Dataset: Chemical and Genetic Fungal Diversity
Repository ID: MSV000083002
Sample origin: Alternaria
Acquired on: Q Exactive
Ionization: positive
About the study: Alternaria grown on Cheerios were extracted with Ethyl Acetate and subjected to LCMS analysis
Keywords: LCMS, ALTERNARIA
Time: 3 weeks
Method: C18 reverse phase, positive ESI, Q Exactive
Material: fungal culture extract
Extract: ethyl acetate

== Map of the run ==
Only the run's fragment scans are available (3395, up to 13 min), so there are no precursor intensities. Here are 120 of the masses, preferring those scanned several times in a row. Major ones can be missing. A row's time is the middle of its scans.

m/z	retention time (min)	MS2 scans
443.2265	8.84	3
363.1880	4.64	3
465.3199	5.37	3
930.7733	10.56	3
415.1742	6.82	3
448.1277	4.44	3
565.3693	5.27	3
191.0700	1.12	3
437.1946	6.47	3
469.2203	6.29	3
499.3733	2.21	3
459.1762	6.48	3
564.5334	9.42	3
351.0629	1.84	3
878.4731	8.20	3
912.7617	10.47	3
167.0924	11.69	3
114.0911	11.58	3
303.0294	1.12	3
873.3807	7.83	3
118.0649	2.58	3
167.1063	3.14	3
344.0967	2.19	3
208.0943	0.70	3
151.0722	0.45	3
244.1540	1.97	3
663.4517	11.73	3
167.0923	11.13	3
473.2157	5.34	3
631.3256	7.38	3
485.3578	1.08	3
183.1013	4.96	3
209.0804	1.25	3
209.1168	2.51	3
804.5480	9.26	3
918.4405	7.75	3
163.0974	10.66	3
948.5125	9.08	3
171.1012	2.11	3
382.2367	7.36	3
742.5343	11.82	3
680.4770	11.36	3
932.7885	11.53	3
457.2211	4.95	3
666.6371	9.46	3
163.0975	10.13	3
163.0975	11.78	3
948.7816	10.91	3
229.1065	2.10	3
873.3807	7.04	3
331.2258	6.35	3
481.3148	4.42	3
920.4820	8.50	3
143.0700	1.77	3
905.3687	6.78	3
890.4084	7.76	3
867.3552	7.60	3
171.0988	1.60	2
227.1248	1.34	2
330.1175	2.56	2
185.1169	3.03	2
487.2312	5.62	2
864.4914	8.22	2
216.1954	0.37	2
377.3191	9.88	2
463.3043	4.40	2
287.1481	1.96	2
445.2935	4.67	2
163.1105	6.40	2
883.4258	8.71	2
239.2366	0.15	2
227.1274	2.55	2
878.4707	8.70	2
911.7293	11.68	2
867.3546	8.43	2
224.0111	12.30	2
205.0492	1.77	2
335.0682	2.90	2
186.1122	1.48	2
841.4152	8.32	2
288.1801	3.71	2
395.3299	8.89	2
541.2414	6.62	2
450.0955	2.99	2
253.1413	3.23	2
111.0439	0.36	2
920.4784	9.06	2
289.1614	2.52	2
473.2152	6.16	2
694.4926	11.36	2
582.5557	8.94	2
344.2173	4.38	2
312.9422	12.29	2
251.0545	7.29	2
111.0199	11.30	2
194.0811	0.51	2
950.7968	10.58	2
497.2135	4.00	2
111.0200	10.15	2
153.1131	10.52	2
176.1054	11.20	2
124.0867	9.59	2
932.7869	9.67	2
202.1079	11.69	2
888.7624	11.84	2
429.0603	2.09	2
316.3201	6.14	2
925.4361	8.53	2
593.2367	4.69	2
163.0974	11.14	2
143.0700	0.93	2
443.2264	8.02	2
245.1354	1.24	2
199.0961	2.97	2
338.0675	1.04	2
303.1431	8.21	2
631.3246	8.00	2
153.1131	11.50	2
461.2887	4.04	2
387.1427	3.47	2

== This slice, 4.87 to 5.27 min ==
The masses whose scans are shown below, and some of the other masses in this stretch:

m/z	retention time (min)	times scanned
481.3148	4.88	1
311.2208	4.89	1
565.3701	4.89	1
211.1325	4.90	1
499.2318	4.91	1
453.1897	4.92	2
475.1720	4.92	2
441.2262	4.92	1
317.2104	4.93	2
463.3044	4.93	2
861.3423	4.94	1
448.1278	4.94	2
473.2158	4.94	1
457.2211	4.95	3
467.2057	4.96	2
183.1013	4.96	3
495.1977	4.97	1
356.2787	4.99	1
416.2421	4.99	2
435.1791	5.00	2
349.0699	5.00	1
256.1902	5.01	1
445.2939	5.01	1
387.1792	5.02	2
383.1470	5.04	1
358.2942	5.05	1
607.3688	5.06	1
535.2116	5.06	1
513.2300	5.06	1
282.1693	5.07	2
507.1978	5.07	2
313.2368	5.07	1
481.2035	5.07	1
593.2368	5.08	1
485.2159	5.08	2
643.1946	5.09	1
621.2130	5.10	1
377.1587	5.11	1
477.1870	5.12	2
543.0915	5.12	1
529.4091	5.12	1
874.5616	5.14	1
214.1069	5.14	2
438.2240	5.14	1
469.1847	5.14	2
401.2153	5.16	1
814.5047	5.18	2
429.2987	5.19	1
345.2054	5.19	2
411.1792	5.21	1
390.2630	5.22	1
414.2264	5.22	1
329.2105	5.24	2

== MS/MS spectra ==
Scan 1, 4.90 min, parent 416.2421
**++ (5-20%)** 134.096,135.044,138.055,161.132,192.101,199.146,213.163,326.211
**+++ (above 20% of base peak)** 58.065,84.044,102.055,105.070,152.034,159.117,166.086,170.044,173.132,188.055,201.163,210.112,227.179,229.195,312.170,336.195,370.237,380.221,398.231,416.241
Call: Ion C24H34NO5+, likely [M+H]+ of C24H33NO5; structure open. Confidence 0.98.
Peak assignments: m/z 58.065 C3H8N+; m/z 84.044 C4H6NO+; m/z 102.055 C4H8NO2+; m/z 105.070 C8H9+; m/z 134.096 C9H12N+; m/z 135.044 C8H7O2+; m/z 138.055 C7H8NO2+; m/z 152.034 C7H6NO3+; m/z 159.117 C12H15+; m/z 161.132 C12H17+; m/z 166.086 C9H12NO2+; m/z 170.044 C7H8NO4+; m/z 173.132 C13H17+; m/z 188.055 C7H10NO5+; m/z 192.101 C11H14NO2+; m/z 201.163 C15H21+; m/z 210.112 C11H16NO3+; m/z 213.163 C16H21+; m/z 227.179 C17H23+; m/z 229.195 C17H25+; m/z 326.211 C21H28NO2+; m/z 336.195 C22H26NO2+; m/z 370.237 C23H32NO3+; m/z 380.221 C24H30NO3+; m/z 398.231 C24H32NO4+; m/z 416.241 C24H34NO5+ (precursor)

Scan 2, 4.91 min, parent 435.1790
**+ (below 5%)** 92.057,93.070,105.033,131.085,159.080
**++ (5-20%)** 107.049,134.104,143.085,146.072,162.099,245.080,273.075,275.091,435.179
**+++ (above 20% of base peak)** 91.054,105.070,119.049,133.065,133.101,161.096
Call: Best ion formula, uncertain: C26H27O6+. Confidence 0.61.
Peak assignments: m/z 91.054 C7H7+; m/z 105.070 C8H9+; m/z 107.049 C7H7O+; m/z 119.049 C8H7O+; m/z 131.085 C10H11+; m/z 133.065 C9H9O+; m/z 133.101 C10H13+; m/z 143.085 C11H11+; m/z 159.080 C11H11O+; m/z 161.096 C11H13O+; m/z 245.080 C14H13O4+; m/z 273.075 C15H13O5+; m/z 275.091 C15H15O5+; m/z 435.179 C26H27O6+ (precursor)

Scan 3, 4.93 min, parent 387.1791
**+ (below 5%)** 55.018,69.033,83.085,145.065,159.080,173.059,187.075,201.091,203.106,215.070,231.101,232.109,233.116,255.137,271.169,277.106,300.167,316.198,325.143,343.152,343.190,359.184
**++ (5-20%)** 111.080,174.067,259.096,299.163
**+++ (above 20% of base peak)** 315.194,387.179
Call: Ion formula C22H27O6+; adduct and structure open. Confidence 1.00.
Peak assignments: m/z 55.018 C3H3O+; m/z 69.033 C4H5O+; m/z 83.085 C6H11+; m/z 111.080 C7H11O+; m/z 145.065 C10H9O+; m/z 159.080 C11H11O+; m/z 173.059 C11H9O2+; m/z 174.067 C11H10O2+•; m/z 187.075 C12H11O2+; m/z 201.091 C13H13O2+; m/z 203.106 C13H15O2+; m/z 215.070 C13H11O3+; m/z 231.101 C14H15O3+; m/z 233.116 C14H17O3+; m/z 255.137 C17H19O2+; m/z 259.096 C15H15O4+; m/z 271.169 C18H23O2+; m/z 277.106 C15H17O5+; m/z 299.163 C19H23O3+; m/z 315.194 C20H27O3+; m/z 325.143 C20H21O4+; m/z 343.152 C20H23O5+; m/z 343.190 C21H27O4+; m/z 359.184 C21H27O5+; m/z 387.179 C22H27O6+ (precursor)

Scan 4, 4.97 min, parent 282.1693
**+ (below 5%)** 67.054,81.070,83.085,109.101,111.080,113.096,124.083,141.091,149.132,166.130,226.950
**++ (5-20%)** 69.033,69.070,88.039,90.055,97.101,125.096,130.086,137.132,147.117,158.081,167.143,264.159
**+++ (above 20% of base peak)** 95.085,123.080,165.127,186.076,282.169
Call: Ion formula C15H24NO4+; adduct and structure open. Confidence 1.00.
Peak assignments: m/z 67.054 C5H7+; m/z 69.033 C4H5O+; m/z 69.070 C5H9+; m/z 83.085 C6H11+; m/z 88.039 C3H6NO2+; m/z 90.055 C3H8NO2+; m/z 95.085 C7H11+; m/z 97.101 C7H13+; m/z 109.101 C8H13+; m/z 113.096 C7H13O+; m/z 123.080 C8H11O+; m/z 125.096 C8H13O+; m/z 130.086 C6H12NO2+; m/z 137.132 C10H17+; m/z 147.117 C11H15+; m/z 149.132 C11H17+; m/z 158.081 C7H12NO3+; m/z 165.127 C11H17O+; m/z 167.143 C11H19O+; m/z 186.076 C8H12NO4+; m/z 264.159 C15H22NO3+; m/z 282.169 C15H24NO4+ (precursor)

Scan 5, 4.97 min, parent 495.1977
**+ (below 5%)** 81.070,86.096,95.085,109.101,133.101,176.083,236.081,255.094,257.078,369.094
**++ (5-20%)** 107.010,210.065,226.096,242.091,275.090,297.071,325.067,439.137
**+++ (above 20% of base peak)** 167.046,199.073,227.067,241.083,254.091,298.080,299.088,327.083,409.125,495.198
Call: Candidate ion formulas, none certain: C26H32NaO8+ 0.61. Top candidate: [M+Na]+ of C26H32O8. If C26H32NaO8+: fragment formulas: 439.137 C22H24NaO8+, 409.125 C21H22NaO7+, 369.094 C18H18NaO7+, 327.083 C16H16NaO6+, 325.067 C16H14NaO6+, 299.088 C15H16NaO5+, 275.090 C15H15O5+, 241.083 C13H14NaO3+, 227.067 C12H12NaO3+, 199.073 C11H12NaO2+, 167.046 C10H8NaO+, 133.101 C10H13+, 107.010 C4H4NaO2+, 95.085 C7H11+.

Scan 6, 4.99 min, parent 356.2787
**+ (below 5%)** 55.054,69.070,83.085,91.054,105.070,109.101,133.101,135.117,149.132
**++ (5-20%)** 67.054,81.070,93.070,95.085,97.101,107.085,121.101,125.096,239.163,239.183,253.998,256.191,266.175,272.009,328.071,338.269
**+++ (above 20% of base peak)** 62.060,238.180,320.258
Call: Ion C20H38NO4+, likely [M+H]+ of C20H37NO4; structure open. Confidence 0.91.
Peak assignments: m/z 62.060 C2H8NO+; m/z 67.054 C5H7+; m/z 69.070 C5H9+; m/z 81.070 C6H9+; m/z 83.085 C6H11+; m/z 93.070 C7H9+; m/z 95.085 C7H11+; m/z 97.101 C7H13+; m/z 107.085 C8H11+; m/z 109.101 C8H13+; m/z 125.096 C8H13O+; m/z 133.101 C10H13+; m/z 135.117 C10H15+; m/z 149.132 C11H17+; m/z 238.180 C14H24NO2+; m/z 239.163 C14H23O3+; m/z 256.191 C14H26NO3+; m/z 320.258 C20H34NO2+; m/z 338.269 C20H36NO3+

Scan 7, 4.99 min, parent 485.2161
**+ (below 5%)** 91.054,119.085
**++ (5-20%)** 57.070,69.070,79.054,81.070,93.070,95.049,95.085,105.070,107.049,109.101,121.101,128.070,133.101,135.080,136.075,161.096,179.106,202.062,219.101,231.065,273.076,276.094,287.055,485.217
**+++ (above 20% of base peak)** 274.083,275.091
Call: Ion formula C27H33O8+; adduct and structure open. Confidence 0.98.
Peak assignments: m/z 57.070 C4H9+; m/z 69.070 C5H9+; m/z 79.054 C6H7+; m/z 81.070 C6H9+; m/z 91.054 C7H7+; m/z 93.070 C7H9+; m/z 95.049 C6H7O+; m/z 95.085 C7H11+; m/z 105.070 C8H9+; m/z 107.049 C7H7O+; m/z 109.101 C8H13+; m/z 119.085 C9H11+; m/z 133.101 C10H13+; m/z 135.080 C9H11O+; m/z 161.096 C11H13O+; m/z 179.106 C11H15O2+; m/z 202.062 C12H10O3+•; m/z 219.101 C13H15O3+; m/z 231.065 C13H11O4+; m/z 273.076 C15H13O5+; m/z 274.083 C15H14O5+•; m/z 275.091 C15H15O5+; m/z 287.055 C15H11O6+; m/z 485.217 C27H33O8+ (precursor)

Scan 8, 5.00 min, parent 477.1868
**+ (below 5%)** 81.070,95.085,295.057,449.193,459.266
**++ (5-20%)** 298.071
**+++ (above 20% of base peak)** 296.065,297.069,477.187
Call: Best ion formula, uncertain: C26H30NaO7+. This scan alone may not settle the call.

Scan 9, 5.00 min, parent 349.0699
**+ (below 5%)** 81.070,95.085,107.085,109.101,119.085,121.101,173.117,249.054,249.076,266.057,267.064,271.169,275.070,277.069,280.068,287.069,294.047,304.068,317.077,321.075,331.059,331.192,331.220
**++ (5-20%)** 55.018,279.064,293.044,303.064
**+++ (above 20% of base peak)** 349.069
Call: Ion C20H13O6+, likely [M+H]+ of C20H12O6; structure open. Confidence 0.96.
Peak assignments: m/z 55.018 C3H3O+; m/z 249.054 C16H9O3+; m/z 266.057 C16H10O4+•; m/z 267.064 C16H11O4+; m/z 275.070 C18H11O3+; m/z 279.064 C17H11O4+; m/z 287.069 C19H11O3+; m/z 293.044 C17H9O5+; m/z 303.064 C19H11O4+; m/z 321.075 C19H13O5+; m/z 331.059 C20H11O5+; m/z 349.069 C20H13O6+ (precursor)
Possible structures for C20H12O6 [M+H]+ (probability): Hortein, O=C1CCC(=O)c2c1c(O)c(O)c1c2-c2ccc(O)c3c(O)ccc-1c23: 0.20; something else: 0.80

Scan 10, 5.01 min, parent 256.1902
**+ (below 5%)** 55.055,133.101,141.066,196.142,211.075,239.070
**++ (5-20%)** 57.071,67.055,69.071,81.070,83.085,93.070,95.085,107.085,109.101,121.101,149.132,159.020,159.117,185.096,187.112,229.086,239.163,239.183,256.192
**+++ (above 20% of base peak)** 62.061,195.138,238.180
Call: Tentatively the lipid NAE 12:2;O (C14H25NO3, [M+H]+). Confidence 0.52.
Peak assignments: m/z 62.061 C2H8NO+; m/z 67.055 C5H7+; m/z 69.071 C5H9+; m/z 81.070 C6H9+; m/z 83.085 C6H11+; m/z 93.070 C7H9+; m/z 95.085 C7H11+; m/z 107.085 C8H11+; m/z 109.101 C8H13+; m/z 133.101 C10H13+; m/z 149.132 C11H17+; m/z 159.117 C12H15+; m/z 195.138 C12H19O2+; m/z 238.180 C14H24NO2+; m/z 239.163 C14H23O3+; m/z 256.192 C14H26NO3+ (precursor)

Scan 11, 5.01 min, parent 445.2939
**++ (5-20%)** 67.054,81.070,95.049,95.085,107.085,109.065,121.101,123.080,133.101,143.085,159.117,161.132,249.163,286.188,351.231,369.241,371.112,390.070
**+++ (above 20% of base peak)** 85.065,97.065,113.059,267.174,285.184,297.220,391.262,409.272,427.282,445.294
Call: Ion formula C27H41O5+; adduct and structure open. Confidence 1.00.
Peak assignments: m/z 67.054 C5H7+; m/z 81.070 C6H9+; m/z 85.065 C5H9O+; m/z 95.049 C6H7O+; m/z 95.085 C7H11+; m/z 97.065 C6H9O+; m/z 107.085 C8H11+; m/z 109.065 C7H9O+; m/z 113.059 C6H9O2+; m/z 123.080 C8H11O+; m/z 133.101 C10H13+; m/z 143.085 C11H11+; m/z 159.117 C12H15+; m/z 161.132 C12H17+; m/z 267.174 C19H23O+; m/z 285.184 C19H25O2+; m/z 297.220 C21H29O+; m/z 351.231 C24H31O2+; m/z 369.241 C24H33O3+; m/z 391.262 C27H35O2+; m/z 409.272 C27H37O3+; m/z 427.282 C27H39O4+; m/z 445.294 C27H41O5+ (precursor)

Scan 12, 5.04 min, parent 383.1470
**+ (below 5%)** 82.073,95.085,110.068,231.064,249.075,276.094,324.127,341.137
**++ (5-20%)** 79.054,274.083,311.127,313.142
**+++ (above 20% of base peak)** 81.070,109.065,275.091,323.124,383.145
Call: Best ion formula, uncertain: C20H24NaO6+. This scan alone may not settle the call. Confidence 0.73.
Peak assignments: m/z 79.054 C6H7+; m/z 81.070 C6H9+; m/z 109.065 C7H9O+; m/z 231.064 C13H11O4+; m/z 249.075 C13H13O5+; m/z 275.091 C15H15O5+; m/z 311.127 C19H19O4+; m/z 313.142 C19H21O4+; m/z 323.124 C18H20NaO4+; m/z 383.145 C20H24NaO6+ (precursor)

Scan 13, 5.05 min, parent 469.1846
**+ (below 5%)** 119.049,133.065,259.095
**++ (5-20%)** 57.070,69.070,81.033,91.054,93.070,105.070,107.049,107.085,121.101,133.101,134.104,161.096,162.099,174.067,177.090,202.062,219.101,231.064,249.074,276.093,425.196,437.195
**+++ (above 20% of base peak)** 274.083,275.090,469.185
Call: Ion formula C26H29O8+; adduct and structure open. Confidence 0.92.
Peak assignments: m/z 57.070 C4H9+; m/z 69.070 C5H9+; m/z 81.033 C5H5O+; m/z 91.054 C7H7+; m/z 93.070 C7H9+; m/z 105.070 C8H9+; m/z 107.049 C7H7O+; m/z 107.085 C8H11+; m/z 119.049 C8H7O+; m/z 133.065 C9H9O+; m/z 133.101 C10H13+; m/z 161.096 C11H13O+; m/z 177.090 C11H13O2+; m/z 202.062 C12H10O3+•; m/z 219.101 C13H15O3+; m/z 231.064 C13H11O4+; m/z 259.095 C15H15O4+; m/z 274.083 C15H14O5+•; m/z 275.090 C15H15O5+; m/z 425.196 C25H29O6+; m/z 469.185 C26H29O8+ (precursor)

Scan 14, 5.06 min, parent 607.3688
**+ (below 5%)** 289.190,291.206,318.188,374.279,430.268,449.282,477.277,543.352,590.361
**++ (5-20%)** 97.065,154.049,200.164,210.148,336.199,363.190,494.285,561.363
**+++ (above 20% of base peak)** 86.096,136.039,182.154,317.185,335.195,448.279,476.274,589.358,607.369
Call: Ion C31H51N4O8+, likely [M+H]+ of C31H50N4O8; structure open. Confidence 0.87.
Peak assignments: m/z 86.096 C5H12N+; m/z 97.065 C6H9O+; m/z 136.039 C7H6NO2+; m/z 154.049 C7H8NO3+; m/z 182.154 C11H20NO+; m/z 200.164 C11H22NO2+; m/z 210.148 C12H20NO2+; m/z 289.190 C17H25N2O2+; m/z 317.185 C18H25N2O3+; m/z 335.195 C18H27N2O4+; m/z 363.190 C19H27N2O5+; m/z 430.268 C24H36N3O4+; m/z 448.279 C24H38N3O5+; m/z 476.274 C25H38N3O6+; m/z 494.285 C25H40N3O7+; m/z 561.363 C30H49N4O6+; m/z 589.358 C31H49N4O7+; m/z 607.369 C31H51N4O8+ (precursor)

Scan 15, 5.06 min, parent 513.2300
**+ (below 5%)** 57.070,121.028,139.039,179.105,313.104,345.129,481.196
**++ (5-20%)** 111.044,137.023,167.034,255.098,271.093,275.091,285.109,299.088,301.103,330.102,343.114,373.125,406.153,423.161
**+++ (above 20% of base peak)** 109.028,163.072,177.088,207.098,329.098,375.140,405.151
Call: Low-mass fragments fit 111.044 C6H7O2+, 109.028 C6H5O2+.

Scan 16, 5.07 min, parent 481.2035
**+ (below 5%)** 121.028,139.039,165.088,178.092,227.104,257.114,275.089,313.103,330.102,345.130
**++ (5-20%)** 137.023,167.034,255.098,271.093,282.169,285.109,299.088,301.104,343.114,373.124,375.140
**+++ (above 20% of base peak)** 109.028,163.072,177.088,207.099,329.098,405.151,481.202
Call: Best ion formula, uncertain: C20H29N6O8+. The call may need more than this one scan. Confidence 0.61.
Peak assignments: m/z 109.028 C6H5O2+; m/z 121.028 C7H5O2+; m/z 137.023 C7H5O3+; m/z 139.039 C7H7O3+; m/z 163.072 C6H7N6+; m/z 167.034 C8H7O4+; m/z 177.088 C7H9N6+; m/z 207.099 C8H11N6O+; m/z 255.098 C12H11N6O+; m/z 271.093 C12H11N6O2+; m/z 282.169 C15H24NO4+; m/z 285.109 C13H13N6O2+; m/z 301.104 C13H13N6O3+; m/z 329.098 C13H17N2O8+; m/z 343.114 C14H19N2O8+; m/z 375.140 C16H19N6O5+; m/z 405.151 C17H21N6O6+; m/z 481.202 C20H29N6O8+ (precursor)

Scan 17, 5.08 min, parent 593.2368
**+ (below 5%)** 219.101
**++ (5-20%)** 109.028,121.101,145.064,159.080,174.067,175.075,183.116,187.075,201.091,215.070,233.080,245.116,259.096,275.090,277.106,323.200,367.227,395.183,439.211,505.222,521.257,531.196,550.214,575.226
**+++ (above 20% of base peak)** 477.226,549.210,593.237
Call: Candidate ion formulas, none certain: C33H37O10+ 0.86. If C33H37O10+: fragments: 575.226 C33H35O9+, 549.210 C31H33O9+, 505.222 C30H33O7+, 477.226 C29H33O6+, 439.211 C26H31O6+, 367.227 C24H31O3+, 323.200 C22H27O2+, 277.106 C15H17O5+, 275.090 C15H15O5+, 259.096 C15H15O4+, 245.116 C15H17O3+, 233.080 C13H13O4+, 219.101 C13H15O3+, 215.070 C13H11O3+, 201.091 C13H13O2+, 187.075 C12H11O2+, 183.116 C14H15+, 175.075 C11H11O2+, 159.080 C11H11O+, 145.064 C10H9O+, 109.028 C6H5O2+.

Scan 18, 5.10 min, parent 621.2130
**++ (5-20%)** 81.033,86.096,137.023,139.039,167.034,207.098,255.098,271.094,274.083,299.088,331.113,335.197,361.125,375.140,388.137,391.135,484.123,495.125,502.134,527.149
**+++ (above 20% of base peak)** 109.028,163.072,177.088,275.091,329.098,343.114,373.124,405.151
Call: Low-mass fragments fit 139.039 C7H7O3+, 109.028 C6H5O2+, 86.096 C5H12N+, 81.033 C5H5O+.

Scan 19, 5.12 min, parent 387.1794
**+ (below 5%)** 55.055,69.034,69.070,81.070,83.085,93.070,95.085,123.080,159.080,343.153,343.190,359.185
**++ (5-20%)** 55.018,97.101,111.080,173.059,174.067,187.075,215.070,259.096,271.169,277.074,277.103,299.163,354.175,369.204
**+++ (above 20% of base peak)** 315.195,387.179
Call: Ion formula C22H27O6+; adduct and structure open. Confidence 1.00.
Peak assignments: m/z 55.018 C3H3O+; m/z 55.055 C4H7+; m/z 69.034 C4H5O+; m/z 69.070 C5H9+; m/z 81.070 C6H9+; m/z 83.085 C6H11+; m/z 93.070 C7H9+; m/z 95.085 C7H11+; m/z 97.101 C7H13+; m/z 111.080 C7H11O+; m/z 123.080 C8H11O+; m/z 159.080 C11H11O+; m/z 173.059 C11H9O2+; m/z 174.067 C11H10O2+•; m/z 187.075 C12H11O2+; m/z 215.070 C13H11O3+; m/z 259.096 C15H15O4+; m/z 271.169 C18H23O2+; m/z 299.163 C19H23O3+; m/z 315.195 C20H27O3+; m/z 343.153 C20H23O5+; m/z 343.190 C21H27O4+; m/z 359.185 C21H27O5+; m/z 387.179 C22H27O6+ (precursor)

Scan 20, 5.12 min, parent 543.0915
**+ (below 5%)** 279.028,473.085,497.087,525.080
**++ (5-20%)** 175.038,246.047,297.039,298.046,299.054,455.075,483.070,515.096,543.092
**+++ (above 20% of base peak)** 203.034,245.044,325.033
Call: Ion C29H19O11+, likely [M+H]+ of C29H18O11; structure open. Confidence 0.89.
Peak assignments: m/z 175.038 C10H7O3+; m/z 203.034 C11H7O4+; m/z 245.044 C13H9O5+; m/z 297.039 C16H9O6+; m/z 298.046 C16H10O6+•; m/z 299.054 C16H11O6+; m/z 325.033 C17H9O7+; m/z 455.075 C26H15O8+; m/z 473.085 C26H17O9+; m/z 483.070 C27H15O9+; m/z 497.087 C28H17O9+; m/z 515.096 C28H19O10+; m/z 525.080 C29H17O10+; m/z 543.092 C29H19O11+ (precursor)

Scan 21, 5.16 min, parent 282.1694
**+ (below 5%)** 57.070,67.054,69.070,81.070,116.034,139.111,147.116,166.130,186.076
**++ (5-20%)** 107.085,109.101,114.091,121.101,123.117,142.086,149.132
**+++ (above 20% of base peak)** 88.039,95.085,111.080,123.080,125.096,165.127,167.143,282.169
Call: Ion formula C15H24NO4+; adduct and structure open. Confidence 0.99.
Peak assignments: m/z 69.070 C5H9+; m/z 88.039 C3H6NO2+; m/z 95.085 C7H11+; m/z 107.085 C8H11+; m/z 109.101 C8H13+; m/z 111.080 C7H11O+; m/z 114.091 C6H12NO+; m/z 116.034 C4H6NO3+; m/z 123.080 C8H11O+; m/z 123.117 C9H15+; m/z 125.096 C8H13O+; m/z 142.086 C7H12NO2+; m/z 149.132 C11H17+; m/z 165.127 C11H17O+; m/z 167.143 C11H19O+; m/z 282.169 C15H24NO4+ (precursor)

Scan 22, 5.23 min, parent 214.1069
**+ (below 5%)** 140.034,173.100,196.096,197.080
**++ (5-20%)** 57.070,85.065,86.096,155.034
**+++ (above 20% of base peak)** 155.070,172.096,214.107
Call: Ion formula C10H16NO4+; adduct and structure open. Confidence 1.00.
Peak assignments: m/z 57.070 C4H9+; m/z 85.065 C5H9O+; m/z 86.096 C5H12N+; m/z 155.034 C7H7O4+; m/z 155.070 C8H11O3+; m/z 172.096 C8H14NO3+; m/z 196.096 C10H14NO3+; m/z 197.080 C10H13O4+; m/z 214.107 C10H16NO4+ (precursor)

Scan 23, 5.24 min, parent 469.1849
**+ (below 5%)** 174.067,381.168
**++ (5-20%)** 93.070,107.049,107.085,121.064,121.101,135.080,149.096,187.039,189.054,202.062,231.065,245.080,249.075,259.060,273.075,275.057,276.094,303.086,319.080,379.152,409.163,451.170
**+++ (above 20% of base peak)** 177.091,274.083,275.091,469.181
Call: Ion formula C26H29O8+; adduct and structure open. Confidence 0.92.
Peak assignments: m/z 93.070 C7H9+; m/z 107.049 C7H7O+; m/z 107.085 C8H11+; m/z 121.064 C8H9O+; m/z 135.080 C9H11O+; m/z 149.096 C10H13O+; m/z 177.091 C11H13O2+; m/z 187.039 C11H7O3+; m/z 189.054 C11H9O3+; m/z 231.065 C13H11O4+; m/z 245.080 C14H13O4+; m/z 249.075 C13H13O5+; m/z 259.060 C14H11O5+; m/z 273.075 C15H13O5+; m/z 274.083 C15H14O5+•; m/z 275.091 C15H15O5+; m/z 303.086 C16H15O6+; m/z 319.080 C16H15O7+; m/z 379.152 C23H23O5+; m/z 381.168 C23H25O5+; m/z 409.163 C24H25O6+; m/z 469.181 C26H29O8+ (precursor)

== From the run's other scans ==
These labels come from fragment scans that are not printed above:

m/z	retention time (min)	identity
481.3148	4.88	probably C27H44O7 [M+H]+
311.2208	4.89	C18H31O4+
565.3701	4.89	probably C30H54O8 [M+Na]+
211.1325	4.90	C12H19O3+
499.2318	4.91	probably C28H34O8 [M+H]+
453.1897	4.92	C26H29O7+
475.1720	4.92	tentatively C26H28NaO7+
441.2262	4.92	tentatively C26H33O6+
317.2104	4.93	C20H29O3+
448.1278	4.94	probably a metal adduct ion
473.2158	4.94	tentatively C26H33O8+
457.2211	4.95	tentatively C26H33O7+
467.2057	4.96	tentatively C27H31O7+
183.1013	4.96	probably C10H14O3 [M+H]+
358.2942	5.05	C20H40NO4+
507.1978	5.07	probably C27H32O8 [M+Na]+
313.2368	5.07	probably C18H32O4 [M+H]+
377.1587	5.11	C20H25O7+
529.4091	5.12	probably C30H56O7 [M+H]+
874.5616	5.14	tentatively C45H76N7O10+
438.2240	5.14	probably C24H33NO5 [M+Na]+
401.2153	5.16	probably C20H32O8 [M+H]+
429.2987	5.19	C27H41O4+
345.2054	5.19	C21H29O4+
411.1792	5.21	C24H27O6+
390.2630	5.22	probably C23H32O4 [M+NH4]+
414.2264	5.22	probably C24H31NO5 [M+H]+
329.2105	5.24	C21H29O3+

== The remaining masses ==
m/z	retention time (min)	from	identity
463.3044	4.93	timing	probably [M+H-H2O]+ of the molecule that gives 481.3148 (C27H44O7)
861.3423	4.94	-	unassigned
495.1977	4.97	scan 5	unassigned
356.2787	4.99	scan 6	probably C20H37NO4 [M+H]+
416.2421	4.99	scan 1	probably C24H33NO5 [M+H]+
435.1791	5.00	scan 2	tentatively C26H27O6+
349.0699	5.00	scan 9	probably C20H12O6 [M+H]+
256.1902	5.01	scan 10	tentatively NAE 12:2;O, C14H25NO3 [M+H]+
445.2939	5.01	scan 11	C27H41O5+
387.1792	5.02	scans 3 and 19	C22H27O6+
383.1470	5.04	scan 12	tentatively C20H24NaO6+
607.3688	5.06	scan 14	probably C31H50N4O8 [M+H]+
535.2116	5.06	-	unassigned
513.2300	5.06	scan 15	unassigned
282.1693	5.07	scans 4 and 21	C15H24NO4+
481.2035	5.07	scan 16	tentatively C20H29N6O8+
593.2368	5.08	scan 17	unassigned
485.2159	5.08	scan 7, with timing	probably [M+H]+ of the molecule that gives 507.1978 (C27H32O8)
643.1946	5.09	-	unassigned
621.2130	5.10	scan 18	unassigned
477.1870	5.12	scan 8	tentatively C26H30NaO7+
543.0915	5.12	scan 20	probably C29H18O11 [M+H]+
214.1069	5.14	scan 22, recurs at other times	C10H16NO4+ (perhaps background, or a peak's tail)
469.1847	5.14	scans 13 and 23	C26H29O8+
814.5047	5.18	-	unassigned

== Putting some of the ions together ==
- At 4.88 min, 2 masses probably come from one molecule, C27H44O7: 481.3148 [M+H]+ and 463.3044 [M+H-H2O]+.
- At 5.07 min, 2 masses probably come from one molecule, C27H32O8: 507.1978 [M+Na]+ and 485.2159 [M+H]+.